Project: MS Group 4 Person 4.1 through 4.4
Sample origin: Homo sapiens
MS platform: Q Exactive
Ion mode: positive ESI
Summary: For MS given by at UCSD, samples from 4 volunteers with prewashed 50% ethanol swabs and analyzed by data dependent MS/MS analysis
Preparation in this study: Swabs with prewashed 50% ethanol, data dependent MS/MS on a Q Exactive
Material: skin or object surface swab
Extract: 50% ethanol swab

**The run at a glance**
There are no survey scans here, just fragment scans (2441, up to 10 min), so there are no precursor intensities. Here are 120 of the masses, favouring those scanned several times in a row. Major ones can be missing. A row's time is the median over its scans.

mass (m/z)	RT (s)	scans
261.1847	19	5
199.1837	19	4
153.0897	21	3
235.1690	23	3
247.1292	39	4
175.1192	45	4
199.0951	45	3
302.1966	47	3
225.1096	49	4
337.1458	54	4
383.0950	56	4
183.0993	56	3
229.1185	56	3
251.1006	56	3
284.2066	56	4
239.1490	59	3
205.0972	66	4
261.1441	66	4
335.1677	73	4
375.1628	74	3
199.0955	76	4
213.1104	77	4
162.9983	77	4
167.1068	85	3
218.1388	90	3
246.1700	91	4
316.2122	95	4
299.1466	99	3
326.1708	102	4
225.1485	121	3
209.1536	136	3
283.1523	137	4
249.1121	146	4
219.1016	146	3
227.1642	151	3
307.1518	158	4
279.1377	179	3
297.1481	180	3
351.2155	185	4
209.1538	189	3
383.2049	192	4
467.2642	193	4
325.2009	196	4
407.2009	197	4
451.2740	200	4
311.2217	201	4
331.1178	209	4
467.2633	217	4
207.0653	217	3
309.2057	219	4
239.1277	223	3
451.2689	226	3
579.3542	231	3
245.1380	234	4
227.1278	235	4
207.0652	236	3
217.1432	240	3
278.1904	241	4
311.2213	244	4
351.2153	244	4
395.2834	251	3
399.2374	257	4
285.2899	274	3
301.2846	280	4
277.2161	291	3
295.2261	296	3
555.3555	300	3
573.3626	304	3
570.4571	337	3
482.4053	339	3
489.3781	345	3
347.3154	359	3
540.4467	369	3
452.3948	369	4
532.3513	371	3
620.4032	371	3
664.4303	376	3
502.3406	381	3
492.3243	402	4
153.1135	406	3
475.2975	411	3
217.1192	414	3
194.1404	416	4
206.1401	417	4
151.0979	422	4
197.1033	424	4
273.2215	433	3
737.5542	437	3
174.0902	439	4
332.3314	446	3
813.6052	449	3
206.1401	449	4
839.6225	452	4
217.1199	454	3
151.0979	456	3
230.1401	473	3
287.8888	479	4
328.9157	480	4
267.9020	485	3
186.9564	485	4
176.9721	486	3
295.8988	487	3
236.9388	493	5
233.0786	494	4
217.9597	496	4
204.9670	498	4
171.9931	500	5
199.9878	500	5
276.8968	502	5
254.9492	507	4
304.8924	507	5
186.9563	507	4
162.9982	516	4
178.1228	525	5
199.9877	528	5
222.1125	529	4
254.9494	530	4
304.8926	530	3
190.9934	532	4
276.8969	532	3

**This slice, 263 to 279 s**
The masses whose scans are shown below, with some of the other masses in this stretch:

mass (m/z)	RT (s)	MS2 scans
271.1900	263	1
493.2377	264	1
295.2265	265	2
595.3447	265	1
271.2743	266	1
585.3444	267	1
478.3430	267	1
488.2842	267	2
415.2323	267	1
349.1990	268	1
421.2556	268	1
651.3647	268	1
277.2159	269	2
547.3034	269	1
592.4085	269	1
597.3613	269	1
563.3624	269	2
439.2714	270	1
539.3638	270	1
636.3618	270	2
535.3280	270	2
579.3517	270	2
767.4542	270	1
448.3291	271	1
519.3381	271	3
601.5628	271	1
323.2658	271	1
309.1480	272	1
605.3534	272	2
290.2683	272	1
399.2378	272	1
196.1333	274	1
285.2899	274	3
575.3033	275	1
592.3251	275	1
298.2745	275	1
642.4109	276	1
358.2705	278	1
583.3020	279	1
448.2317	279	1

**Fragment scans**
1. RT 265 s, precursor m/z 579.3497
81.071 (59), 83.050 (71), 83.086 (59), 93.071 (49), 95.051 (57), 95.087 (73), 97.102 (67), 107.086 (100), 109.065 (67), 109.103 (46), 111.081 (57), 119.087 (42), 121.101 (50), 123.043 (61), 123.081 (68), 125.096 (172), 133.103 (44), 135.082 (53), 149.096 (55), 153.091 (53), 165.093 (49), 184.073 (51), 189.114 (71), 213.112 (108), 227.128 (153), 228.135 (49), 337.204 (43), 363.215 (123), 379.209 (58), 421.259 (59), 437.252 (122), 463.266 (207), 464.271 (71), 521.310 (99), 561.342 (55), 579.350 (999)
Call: Best ion formula, uncertain: C32H51O9+. A better scan would help confirm this. (p = 0.65).
Peak formulas, by exact mass:
81.071 C6H9+
83.050 C5H7O+
83.086 C6H11+
97.102 C7H13+
107.086 C8H11+
109.065 C7H9O+
111.081 C7H11O+
121.101 C9H13+
123.043 C7H7O2+
123.081 C8H11O+
125.096 C8H13O+
149.096 C10H13O+
153.091 C9H13O2+
213.112 C11H17O4+
227.128 C12H19O4+
421.259 C24H37O6+
437.252 C24H37O7+
521.310 C29H45O8+
561.342 C32H49O8+
579.350 C32H51O9+ (precursor)

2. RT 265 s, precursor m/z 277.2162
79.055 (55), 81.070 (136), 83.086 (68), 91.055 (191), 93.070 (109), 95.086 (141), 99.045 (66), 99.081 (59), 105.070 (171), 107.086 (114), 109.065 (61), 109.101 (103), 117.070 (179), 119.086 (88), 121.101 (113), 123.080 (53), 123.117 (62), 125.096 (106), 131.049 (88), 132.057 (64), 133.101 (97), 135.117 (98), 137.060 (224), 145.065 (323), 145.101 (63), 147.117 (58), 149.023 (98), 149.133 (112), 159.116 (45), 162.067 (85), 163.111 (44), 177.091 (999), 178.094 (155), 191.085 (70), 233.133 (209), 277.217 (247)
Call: The ion is C18H29O2+. (p = 1.00).
Peak formulas, by exact mass:
79.055 C6H7+
81.070 C6H9+
83.086 C6H11+
91.055 C7H7+
93.070 C7H9+
95.086 C7H11+
99.045 C5H7O2+
99.081 C6H11O+
105.070 C8H9+
107.086 C8H11+
109.065 C7H9O+
109.101 C8H13+
117.070 C9H9+
119.086 C9H11+
121.101 C9H13+
123.080 C8H11O+
123.117 C9H15+
125.096 C8H13O+
131.049 C9H7O+
133.101 C10H13+
135.117 C10H15+
137.060 C8H9O2+
145.065 C10H9O+
145.101 C11H13+
147.117 C11H15+
149.133 C11H17+
159.116 C12H15+
163.111 C11H15O+
177.091 C11H13O2+
277.217 C18H29O2+ (precursor)

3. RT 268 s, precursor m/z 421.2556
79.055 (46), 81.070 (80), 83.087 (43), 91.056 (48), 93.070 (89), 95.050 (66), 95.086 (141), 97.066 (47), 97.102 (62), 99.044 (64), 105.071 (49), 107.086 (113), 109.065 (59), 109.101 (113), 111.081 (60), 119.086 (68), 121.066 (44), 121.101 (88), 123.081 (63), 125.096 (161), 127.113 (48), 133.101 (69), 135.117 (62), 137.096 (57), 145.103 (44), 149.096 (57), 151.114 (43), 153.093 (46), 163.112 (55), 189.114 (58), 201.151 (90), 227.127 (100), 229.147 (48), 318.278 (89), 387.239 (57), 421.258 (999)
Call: The ion is C24H37O6+. (p = 0.96).
Peak formulas, by exact mass:
81.070 C6H9+
93.070 C7H9+
95.050 C6H7O+
95.086 C7H11+
97.102 C7H13+
99.044 C5H7O2+
107.086 C8H11+
109.065 C7H9O+
109.101 C8H13+
111.081 C7H11O+
119.086 C9H11+
121.101 C9H13+
123.081 C8H11O+
125.096 C8H13O+
133.101 C10H13+
135.117 C10H15+
137.096 C9H13O+
149.096 C10H13O+
163.112 C11H15O+
227.127 C12H19O4+
421.258 C24H37O6+ (precursor)

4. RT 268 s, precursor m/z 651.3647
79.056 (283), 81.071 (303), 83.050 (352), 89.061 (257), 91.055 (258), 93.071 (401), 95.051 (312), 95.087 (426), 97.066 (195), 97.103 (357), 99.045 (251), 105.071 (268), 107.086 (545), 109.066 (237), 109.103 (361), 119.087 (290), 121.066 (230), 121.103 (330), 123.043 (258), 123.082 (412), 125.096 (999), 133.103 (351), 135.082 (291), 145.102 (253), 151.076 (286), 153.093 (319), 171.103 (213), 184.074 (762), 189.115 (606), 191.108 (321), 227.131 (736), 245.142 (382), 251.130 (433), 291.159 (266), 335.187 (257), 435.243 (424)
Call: By mass alone: 145.102 C11H13+, 125.096 C8H13O+, 107.086 C8H11+, 97.066 C6H9O+. Formula: undetermined. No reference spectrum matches.

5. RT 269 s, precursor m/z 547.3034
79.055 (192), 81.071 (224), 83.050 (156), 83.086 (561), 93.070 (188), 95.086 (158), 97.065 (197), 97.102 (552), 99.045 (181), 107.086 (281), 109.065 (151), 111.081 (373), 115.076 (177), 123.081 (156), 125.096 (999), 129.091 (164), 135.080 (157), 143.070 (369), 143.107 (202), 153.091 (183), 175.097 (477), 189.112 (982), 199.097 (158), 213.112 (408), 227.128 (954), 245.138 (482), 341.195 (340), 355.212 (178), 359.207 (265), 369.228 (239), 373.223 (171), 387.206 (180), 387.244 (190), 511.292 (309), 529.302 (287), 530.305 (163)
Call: By mass alone: 143.070 C7H11O3+, 129.091 C7H13O2+, 125.096 C8H13O+, 115.076 C6H11O2+, 111.081 C7H11O+, 109.065 C7H9O+, 107.086 C8H11+, 99.045 C5H7O2+, 97.102 C7H13+, 97.065 C6H9O+, 95.086 C7H11+, 93.070 C7H9+, 83.086 C6H11+, 83.050 C5H7O+, 81.071 C6H9+, 79.055 C6H7+. Tentative formulas, best first: C27H48O9P+ 0.29. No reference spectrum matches.

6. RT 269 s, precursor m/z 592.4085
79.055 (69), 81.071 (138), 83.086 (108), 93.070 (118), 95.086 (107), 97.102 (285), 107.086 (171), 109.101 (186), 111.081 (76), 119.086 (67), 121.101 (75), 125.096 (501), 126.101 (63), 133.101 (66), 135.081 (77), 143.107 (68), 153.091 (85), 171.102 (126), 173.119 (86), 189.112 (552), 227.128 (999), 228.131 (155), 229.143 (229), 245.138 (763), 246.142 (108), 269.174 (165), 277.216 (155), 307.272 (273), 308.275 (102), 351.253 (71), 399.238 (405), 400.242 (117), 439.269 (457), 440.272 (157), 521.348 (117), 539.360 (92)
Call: By mass alone: 171.102 C9H15O3+, 135.081 C9H11O+, 133.101 C10H13+, 125.096 C8H13O+, 121.101 C9H13+, 119.086 C9H11+, 111.081 C7H11O+, 109.101 C8H13+, 107.086 C8H11+, 97.102 C7H13+, 95.086 C7H11+, 93.070 C7H9+, 83.086 C6H11+, 81.071 C6H9+, 79.055 C6H7+. Formula: undetermined. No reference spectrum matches.

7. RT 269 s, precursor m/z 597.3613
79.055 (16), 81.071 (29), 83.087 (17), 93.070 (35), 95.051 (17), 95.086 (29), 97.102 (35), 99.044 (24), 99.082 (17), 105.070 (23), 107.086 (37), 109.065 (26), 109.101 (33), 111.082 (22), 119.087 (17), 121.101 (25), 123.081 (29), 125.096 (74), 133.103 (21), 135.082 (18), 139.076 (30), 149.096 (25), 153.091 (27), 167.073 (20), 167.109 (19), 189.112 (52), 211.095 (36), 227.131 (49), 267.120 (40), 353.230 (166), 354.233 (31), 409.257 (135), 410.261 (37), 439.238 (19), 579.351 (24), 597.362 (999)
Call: Neutral losses: H2O to 579.351. By mass alone: 125.096 C8H13O+, 123.081 C8H11O+, 121.101 C9H13+, 109.101 C8H13+, 109.065 C7H9O+, 107.086 C8H11+, 105.070 C8H9+, 99.044 C5H7O2+, 97.102 C7H13+, 95.086 C7H11+, 93.070 C7H9+, 81.071 C6H9+. Formula: undetermined. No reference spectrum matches.

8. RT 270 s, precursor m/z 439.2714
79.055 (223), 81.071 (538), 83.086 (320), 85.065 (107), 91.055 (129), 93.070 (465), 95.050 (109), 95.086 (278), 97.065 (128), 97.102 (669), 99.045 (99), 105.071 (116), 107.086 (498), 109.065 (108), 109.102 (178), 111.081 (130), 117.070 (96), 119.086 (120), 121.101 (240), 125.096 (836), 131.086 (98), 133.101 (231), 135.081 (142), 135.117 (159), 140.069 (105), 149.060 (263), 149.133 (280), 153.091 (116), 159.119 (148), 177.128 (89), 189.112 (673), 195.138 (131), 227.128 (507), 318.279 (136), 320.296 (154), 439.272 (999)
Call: By mass alone: 149.133 C11H17+, 135.117 C10H15+, 135.081 C9H11O+, 133.101 C10H13+, 131.086 C10H11+, 125.096 C8H13O+, 121.101 C9H13+, 119.086 C9H11+, 117.070 C9H9+, 111.081 C7H11O+, 109.102 C8H13+, 109.065 C7H9O+, 107.086 C8H11+, 99.045 C5H7O2+, 97.102 C7H13+, 97.065 C6H9O+, 95.086 C7H11+, 95.050 C6H7O+, 93.070 C7H9+, 91.055 C7H7+, 85.065 C5H9O+, 83.086 C6H11+, 81.071 C6H9+, 79.055 C6H7+. Tentative formulas, best first: C21H43O7S+ 0.19. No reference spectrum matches.

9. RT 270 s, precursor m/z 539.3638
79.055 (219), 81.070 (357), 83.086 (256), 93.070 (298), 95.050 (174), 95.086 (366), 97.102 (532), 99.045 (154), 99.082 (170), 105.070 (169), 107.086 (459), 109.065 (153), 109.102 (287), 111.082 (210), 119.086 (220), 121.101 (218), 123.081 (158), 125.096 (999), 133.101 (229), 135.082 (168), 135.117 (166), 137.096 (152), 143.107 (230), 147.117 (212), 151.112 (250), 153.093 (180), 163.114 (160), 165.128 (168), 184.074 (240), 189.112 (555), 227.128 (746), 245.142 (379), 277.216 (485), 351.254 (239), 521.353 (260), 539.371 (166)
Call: Neutral losses: H2O to 521.353. By mass alone: 165.128 C11H17O+, 147.117 C11H15+, 135.117 C10H15+, 133.101 C10H13+, 125.096 C8H13O+, 123.081 C8H11O+, 121.101 C9H13+, 119.086 C9H11+, 109.102 C8H13+, 109.065 C7H9O+, 107.086 C8H11+, 105.070 C8H9+, 99.045 C5H7O2+, 97.102 C7H13+, 95.086 C7H11+, 95.050 C6H7O+, 93.070 C7H9+, 83.086 C6H11+, 81.070 C6H9+, 79.055 C6H7+. Tentative formulas, best first: C28H51N4O4S+ 0.10. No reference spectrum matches.

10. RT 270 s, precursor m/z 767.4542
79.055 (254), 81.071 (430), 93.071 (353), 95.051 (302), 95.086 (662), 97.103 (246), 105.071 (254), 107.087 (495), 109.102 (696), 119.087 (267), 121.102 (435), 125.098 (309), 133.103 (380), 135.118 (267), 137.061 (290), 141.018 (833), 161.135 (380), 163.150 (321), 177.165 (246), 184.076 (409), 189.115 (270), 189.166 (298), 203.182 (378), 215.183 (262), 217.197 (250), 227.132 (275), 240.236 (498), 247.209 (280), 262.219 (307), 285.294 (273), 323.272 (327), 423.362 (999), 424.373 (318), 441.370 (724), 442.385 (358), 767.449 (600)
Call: By mass alone: 121.102 C9H13+, 109.102 C8H13+, 95.086 C7H11+. Formula: undetermined. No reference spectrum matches.

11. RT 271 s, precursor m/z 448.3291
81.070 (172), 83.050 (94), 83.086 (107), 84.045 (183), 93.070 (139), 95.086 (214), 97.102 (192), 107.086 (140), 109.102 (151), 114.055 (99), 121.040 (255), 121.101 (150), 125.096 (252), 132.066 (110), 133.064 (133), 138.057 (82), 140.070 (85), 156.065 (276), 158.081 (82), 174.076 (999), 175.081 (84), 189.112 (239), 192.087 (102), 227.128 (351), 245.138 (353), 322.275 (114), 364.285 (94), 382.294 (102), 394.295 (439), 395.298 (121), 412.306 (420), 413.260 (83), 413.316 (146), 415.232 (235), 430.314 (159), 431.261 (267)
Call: By mass alone: 132.066 C5H10NO3+, 125.096 C8H13O+, 121.101 C9H13+, 114.055 C5H8NO2+, 109.102 C8H13+, 107.086 C8H11+, 97.102 C7H13+, 95.086 C7H11+, 93.070 C7H9+, 84.045 C4H6NO+, 83.086 C6H11+, 83.050 C5H7O+, 81.070 C6H9+. Tentative formulas, best first: C23H46NO7+ 0.21. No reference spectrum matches.

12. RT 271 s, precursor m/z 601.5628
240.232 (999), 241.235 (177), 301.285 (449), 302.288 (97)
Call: Best ion formula, uncertain: C34H73N4O4+. (p = 0.87).
Peak formulas, by exact mass:
240.232 C15H30NO+
301.285 C17H37N2O2+

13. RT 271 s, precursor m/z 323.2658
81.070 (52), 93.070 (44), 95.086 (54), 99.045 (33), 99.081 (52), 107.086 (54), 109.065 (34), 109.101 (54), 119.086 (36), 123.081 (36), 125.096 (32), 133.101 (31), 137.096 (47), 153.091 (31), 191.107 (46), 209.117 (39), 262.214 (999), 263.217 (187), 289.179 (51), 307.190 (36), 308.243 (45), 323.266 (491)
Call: [M+Na]+ of C17H36N2O2; probably lauramidopropyl dimethylamine oxide, CCCCCCCCCCCC(=O)NCCC[N+](C)(C)[O-] or a near isomer. (p = 0.71). Likely class: Fatty Acyls. Another ion of the same compound would help confirm this.
Peak formulas, by exact mass:
81.070 C6H9+
93.070 C7H9+
95.086 C7H11+
99.081 C6H11O+
107.086 C8H11+
109.101 C8H13+
137.096 C9H13O+
262.214 C15H29NNaO+
323.266 C17H36N2NaO2+ (precursor)

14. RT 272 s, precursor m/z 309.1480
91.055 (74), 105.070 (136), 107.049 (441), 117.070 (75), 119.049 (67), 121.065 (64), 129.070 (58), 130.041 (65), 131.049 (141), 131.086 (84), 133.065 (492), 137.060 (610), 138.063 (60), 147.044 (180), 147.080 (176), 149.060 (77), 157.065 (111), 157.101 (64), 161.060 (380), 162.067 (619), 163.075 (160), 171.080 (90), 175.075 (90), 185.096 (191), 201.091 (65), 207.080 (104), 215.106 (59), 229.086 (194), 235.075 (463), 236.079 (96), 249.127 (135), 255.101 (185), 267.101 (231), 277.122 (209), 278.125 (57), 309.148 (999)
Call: The ion is C20H21O3+. (p = 0.98).
Peak formulas, by exact mass:
91.055 C7H7+
105.070 C8H9+
107.049 C7H7O+
117.070 C9H9+
119.049 C8H7O+
121.065 C8H9O+
129.070 C10H9+
130.041 C9H6O+•
131.049 C9H7O+
131.086 C10H11+
133.065 C9H9O+
137.060 C8H9O2+
147.044 C9H7O2+
147.080 C10H11O+
149.060 C9H9O2+
157.065 C11H9O+
157.101 C12H13+
161.060 C10H9O2+
162.067 C10H10O2+•
163.075 C10H11O2+
171.080 C12H11O+
175.075 C11H11O2+
185.096 C13H13O+
201.091 C13H13O2+
207.080 C15H11O+
215.106 C14H15O2+
229.086 C14H13O3+
235.075 C16H11O2+
249.127 C18H17O+
255.101 C16H15O3+
267.101 C17H15O3+
277.122 C19H17O2+
309.148 C20H21O3+ (precursor)

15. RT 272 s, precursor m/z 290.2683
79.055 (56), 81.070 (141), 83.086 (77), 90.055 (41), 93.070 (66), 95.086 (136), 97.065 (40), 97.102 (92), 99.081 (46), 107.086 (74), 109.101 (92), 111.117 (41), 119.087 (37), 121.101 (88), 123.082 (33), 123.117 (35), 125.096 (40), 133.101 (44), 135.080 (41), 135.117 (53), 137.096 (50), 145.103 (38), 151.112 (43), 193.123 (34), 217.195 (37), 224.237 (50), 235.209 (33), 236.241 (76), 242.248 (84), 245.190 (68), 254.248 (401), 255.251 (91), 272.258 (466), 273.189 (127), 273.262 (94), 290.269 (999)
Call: Best ion formula, uncertain: C16H36NO3+. (p = 0.59).
Peak formulas, by exact mass:
79.055 C6H7+
81.070 C6H9+
83.086 C6H11+
90.055 C3H8NO2+
93.070 C7H9+
95.086 C7H11+
97.065 C6H9O+
97.102 C7H13+
99.081 C6H11O+
107.086 C8H11+
109.101 C8H13+
111.117 C8H15+
121.101 C9H13+
123.117 C9H15+
125.096 C8H13O+
133.101 C10H13+
135.117 C10H15+
137.096 C9H13O+
151.112 C10H15O+
224.237 C15H30N+
242.248 C15H32NO+
254.248 C16H32NO+
272.258 C16H34NO2+
290.269 C16H36NO3+ (precursor)

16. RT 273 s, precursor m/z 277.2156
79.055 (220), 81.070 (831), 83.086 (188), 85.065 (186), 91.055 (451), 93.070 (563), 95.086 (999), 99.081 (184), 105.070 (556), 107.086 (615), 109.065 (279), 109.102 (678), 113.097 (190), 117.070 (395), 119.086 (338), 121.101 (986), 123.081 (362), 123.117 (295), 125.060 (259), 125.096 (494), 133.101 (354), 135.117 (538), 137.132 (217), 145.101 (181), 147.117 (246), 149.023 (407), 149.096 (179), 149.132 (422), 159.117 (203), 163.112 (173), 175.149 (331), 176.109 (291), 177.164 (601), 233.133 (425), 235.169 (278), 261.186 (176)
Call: The ion is C18H29O2+. (p = 1.00).
Peak formulas, by exact mass:
79.055 C6H7+
81.070 C6H9+
83.086 C6H11+
85.065 C5H9O+
91.055 C7H7+
93.070 C7H9+
95.086 C7H11+
99.081 C6H11O+
105.070 C8H9+
107.086 C8H11+
109.065 C7H9O+
109.102 C8H13+
113.097 C7H13O+
117.070 C9H9+
119.086 C9H11+
121.101 C9H13+
123.081 C8H11O+
123.117 C9H15+
125.060 C7H9O2+
125.096 C8H13O+
133.101 C10H13+
135.117 C10H15+
137.132 C10H17+
145.101 C11H13+
147.117 C11H15+
149.096 C10H13O+
149.132 C11H17+
159.117 C12H15+
163.112 C11H15O+
175.149 C13H19+
177.164 C13H21+
235.169 C15H23O2+
261.186 C17H25O2+

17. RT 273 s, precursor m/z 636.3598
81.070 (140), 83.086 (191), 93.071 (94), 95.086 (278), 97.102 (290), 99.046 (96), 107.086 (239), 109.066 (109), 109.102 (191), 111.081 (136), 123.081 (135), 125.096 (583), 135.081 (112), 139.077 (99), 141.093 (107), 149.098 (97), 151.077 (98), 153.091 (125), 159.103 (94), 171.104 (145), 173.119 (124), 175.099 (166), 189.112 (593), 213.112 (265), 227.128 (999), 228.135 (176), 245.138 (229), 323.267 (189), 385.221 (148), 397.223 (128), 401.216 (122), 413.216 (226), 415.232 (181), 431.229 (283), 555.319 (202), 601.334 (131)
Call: Ion C30H54NO13+, likely [M+NH4]+ of C30H50O13; structure open. (p = 0.95).
Peak formulas, by exact mass:
81.070 C6H9+
83.086 C6H11+
95.086 C7H11+
97.102 C7H13+
107.086 C8H11+
109.102 C8H13+
111.081 C7H11O+
123.081 C8H11O+
125.096 C8H13O+
135.081 C9H11O+
153.091 C9H13O2+
171.104 C12H13N+•
173.119 C12H15N+•
175.099 C11H13NO+•
189.112 C9H17O4+
213.112 C11H17O4+
227.128 C12H19O4+
245.138 C12H21O5+
385.221 C20H33O7+
397.223 C21H33O7+
401.216 C20H33O8+
413.216 C21H33O8+
415.232 C21H35O8+
431.229 C21H35O9+
555.319 C29H47O10+

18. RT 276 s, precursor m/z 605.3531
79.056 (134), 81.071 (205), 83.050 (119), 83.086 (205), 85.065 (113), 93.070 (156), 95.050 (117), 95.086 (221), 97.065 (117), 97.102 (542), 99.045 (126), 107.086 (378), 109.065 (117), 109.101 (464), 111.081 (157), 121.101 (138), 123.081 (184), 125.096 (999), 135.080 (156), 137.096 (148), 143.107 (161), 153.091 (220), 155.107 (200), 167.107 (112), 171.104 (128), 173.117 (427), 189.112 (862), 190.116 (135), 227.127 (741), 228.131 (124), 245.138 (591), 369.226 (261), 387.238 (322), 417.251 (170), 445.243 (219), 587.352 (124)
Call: Best ion formula, uncertain: C30H53O12+. (p = 0.51).
Peak formulas, by exact mass:
81.071 C6H9+
83.050 C5H7O+
83.086 C6H11+
85.065 C5H9O+
93.070 C7H9+
95.050 C6H7O+
95.086 C7H11+
97.065 C6H9O+
97.102 C7H13+
99.045 C5H7O2+
107.086 C8H11+
109.065 C7H9O+
109.101 C8H13+
111.081 C7H11O+
121.101 C9H13+
123.081 C8H11O+
125.096 C8H13O+
135.080 C9H11O+
137.096 C9H13O+
143.107 C8H15O2+
153.091 C9H13O2+
155.107 C9H15O2+
167.107 C10H15O2+
173.117 C9H17O3+
189.112 C9H17O4+
227.127 C12H19O4+
245.138 C12H21O5+
369.226 C20H33O6+
387.238 C20H35O7+
417.251 C21H37O8+
445.243 C22H37O9+

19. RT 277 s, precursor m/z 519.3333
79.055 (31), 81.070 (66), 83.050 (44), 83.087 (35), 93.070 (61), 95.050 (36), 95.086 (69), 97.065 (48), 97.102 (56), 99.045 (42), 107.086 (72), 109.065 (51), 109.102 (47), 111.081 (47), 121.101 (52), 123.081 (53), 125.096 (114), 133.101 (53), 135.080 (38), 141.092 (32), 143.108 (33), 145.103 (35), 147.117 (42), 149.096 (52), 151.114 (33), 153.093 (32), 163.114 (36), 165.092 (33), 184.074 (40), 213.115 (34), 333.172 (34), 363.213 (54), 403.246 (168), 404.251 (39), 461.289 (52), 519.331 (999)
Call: By mass alone: 149.096 C10H13O+, 147.117 C11H15+, 133.101 C10H13+, 125.096 C8H13O+, 123.081 C8H11O+, 121.101 C9H13+, 111.081 C7H11O+, 109.102 C8H13+, 109.065 C7H9O+, 107.086 C8H11+, 99.045 C5H7O2+, 97.102 C7H13+, 97.065 C6H9O+, 95.086 C7H11+, 93.070 C7H9+, 83.050 C5H7O+, 81.070 C6H9+. Tentative formulas, best first: C30H47O7+ 0.34. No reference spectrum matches.

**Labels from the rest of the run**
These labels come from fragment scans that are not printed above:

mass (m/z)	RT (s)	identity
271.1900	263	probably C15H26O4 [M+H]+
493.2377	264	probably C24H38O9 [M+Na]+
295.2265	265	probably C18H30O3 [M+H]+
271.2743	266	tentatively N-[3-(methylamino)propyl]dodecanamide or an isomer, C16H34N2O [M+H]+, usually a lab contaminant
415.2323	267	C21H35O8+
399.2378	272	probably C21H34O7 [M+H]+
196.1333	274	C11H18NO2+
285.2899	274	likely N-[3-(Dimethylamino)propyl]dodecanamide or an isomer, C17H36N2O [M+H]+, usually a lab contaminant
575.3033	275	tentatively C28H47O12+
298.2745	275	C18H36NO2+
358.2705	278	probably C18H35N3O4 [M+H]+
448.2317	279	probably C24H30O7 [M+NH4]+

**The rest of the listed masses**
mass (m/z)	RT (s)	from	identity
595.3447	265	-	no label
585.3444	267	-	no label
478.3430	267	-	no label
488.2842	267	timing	probably [M+NH4]+ of the molecule that gives 493.2377 (C24H38O9)
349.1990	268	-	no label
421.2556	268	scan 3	C24H37O6+
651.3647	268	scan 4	no label
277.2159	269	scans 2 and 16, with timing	probably [M+H-H2O]+ of the molecule that gives 295.2265 (C18H30O3)
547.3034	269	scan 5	no label
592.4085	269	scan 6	no label
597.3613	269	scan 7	no label
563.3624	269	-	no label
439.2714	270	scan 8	no label
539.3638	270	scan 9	no label
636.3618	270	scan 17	probably C30H50O13 [M+NH4]+
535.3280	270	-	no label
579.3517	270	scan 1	tentatively C32H51O9+
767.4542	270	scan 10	no label
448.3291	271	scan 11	no label
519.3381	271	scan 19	no label
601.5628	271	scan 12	tentatively C34H73N4O4+
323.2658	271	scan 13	likely lauramidopropyl dimethylamine oxide or an isomer, C17H36N2O2 [M+Na]+, usually a lab contaminant
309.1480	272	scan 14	C20H21O3+
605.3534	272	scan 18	tentatively C30H53O12+
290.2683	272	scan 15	tentatively C16H36NO3+
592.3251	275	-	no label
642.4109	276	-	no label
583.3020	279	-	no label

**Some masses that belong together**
- At 264 s, 2 masses probably come from one molecule, C24H38O9: 493.2377 [M+Na]+ and 488.2842 [M+NH4]+.
- At 265 s, 2 masses probably come from one molecule, C18H30O3: 295.2265 [M+H]+ and 277.2159 [M+H-H2O]+.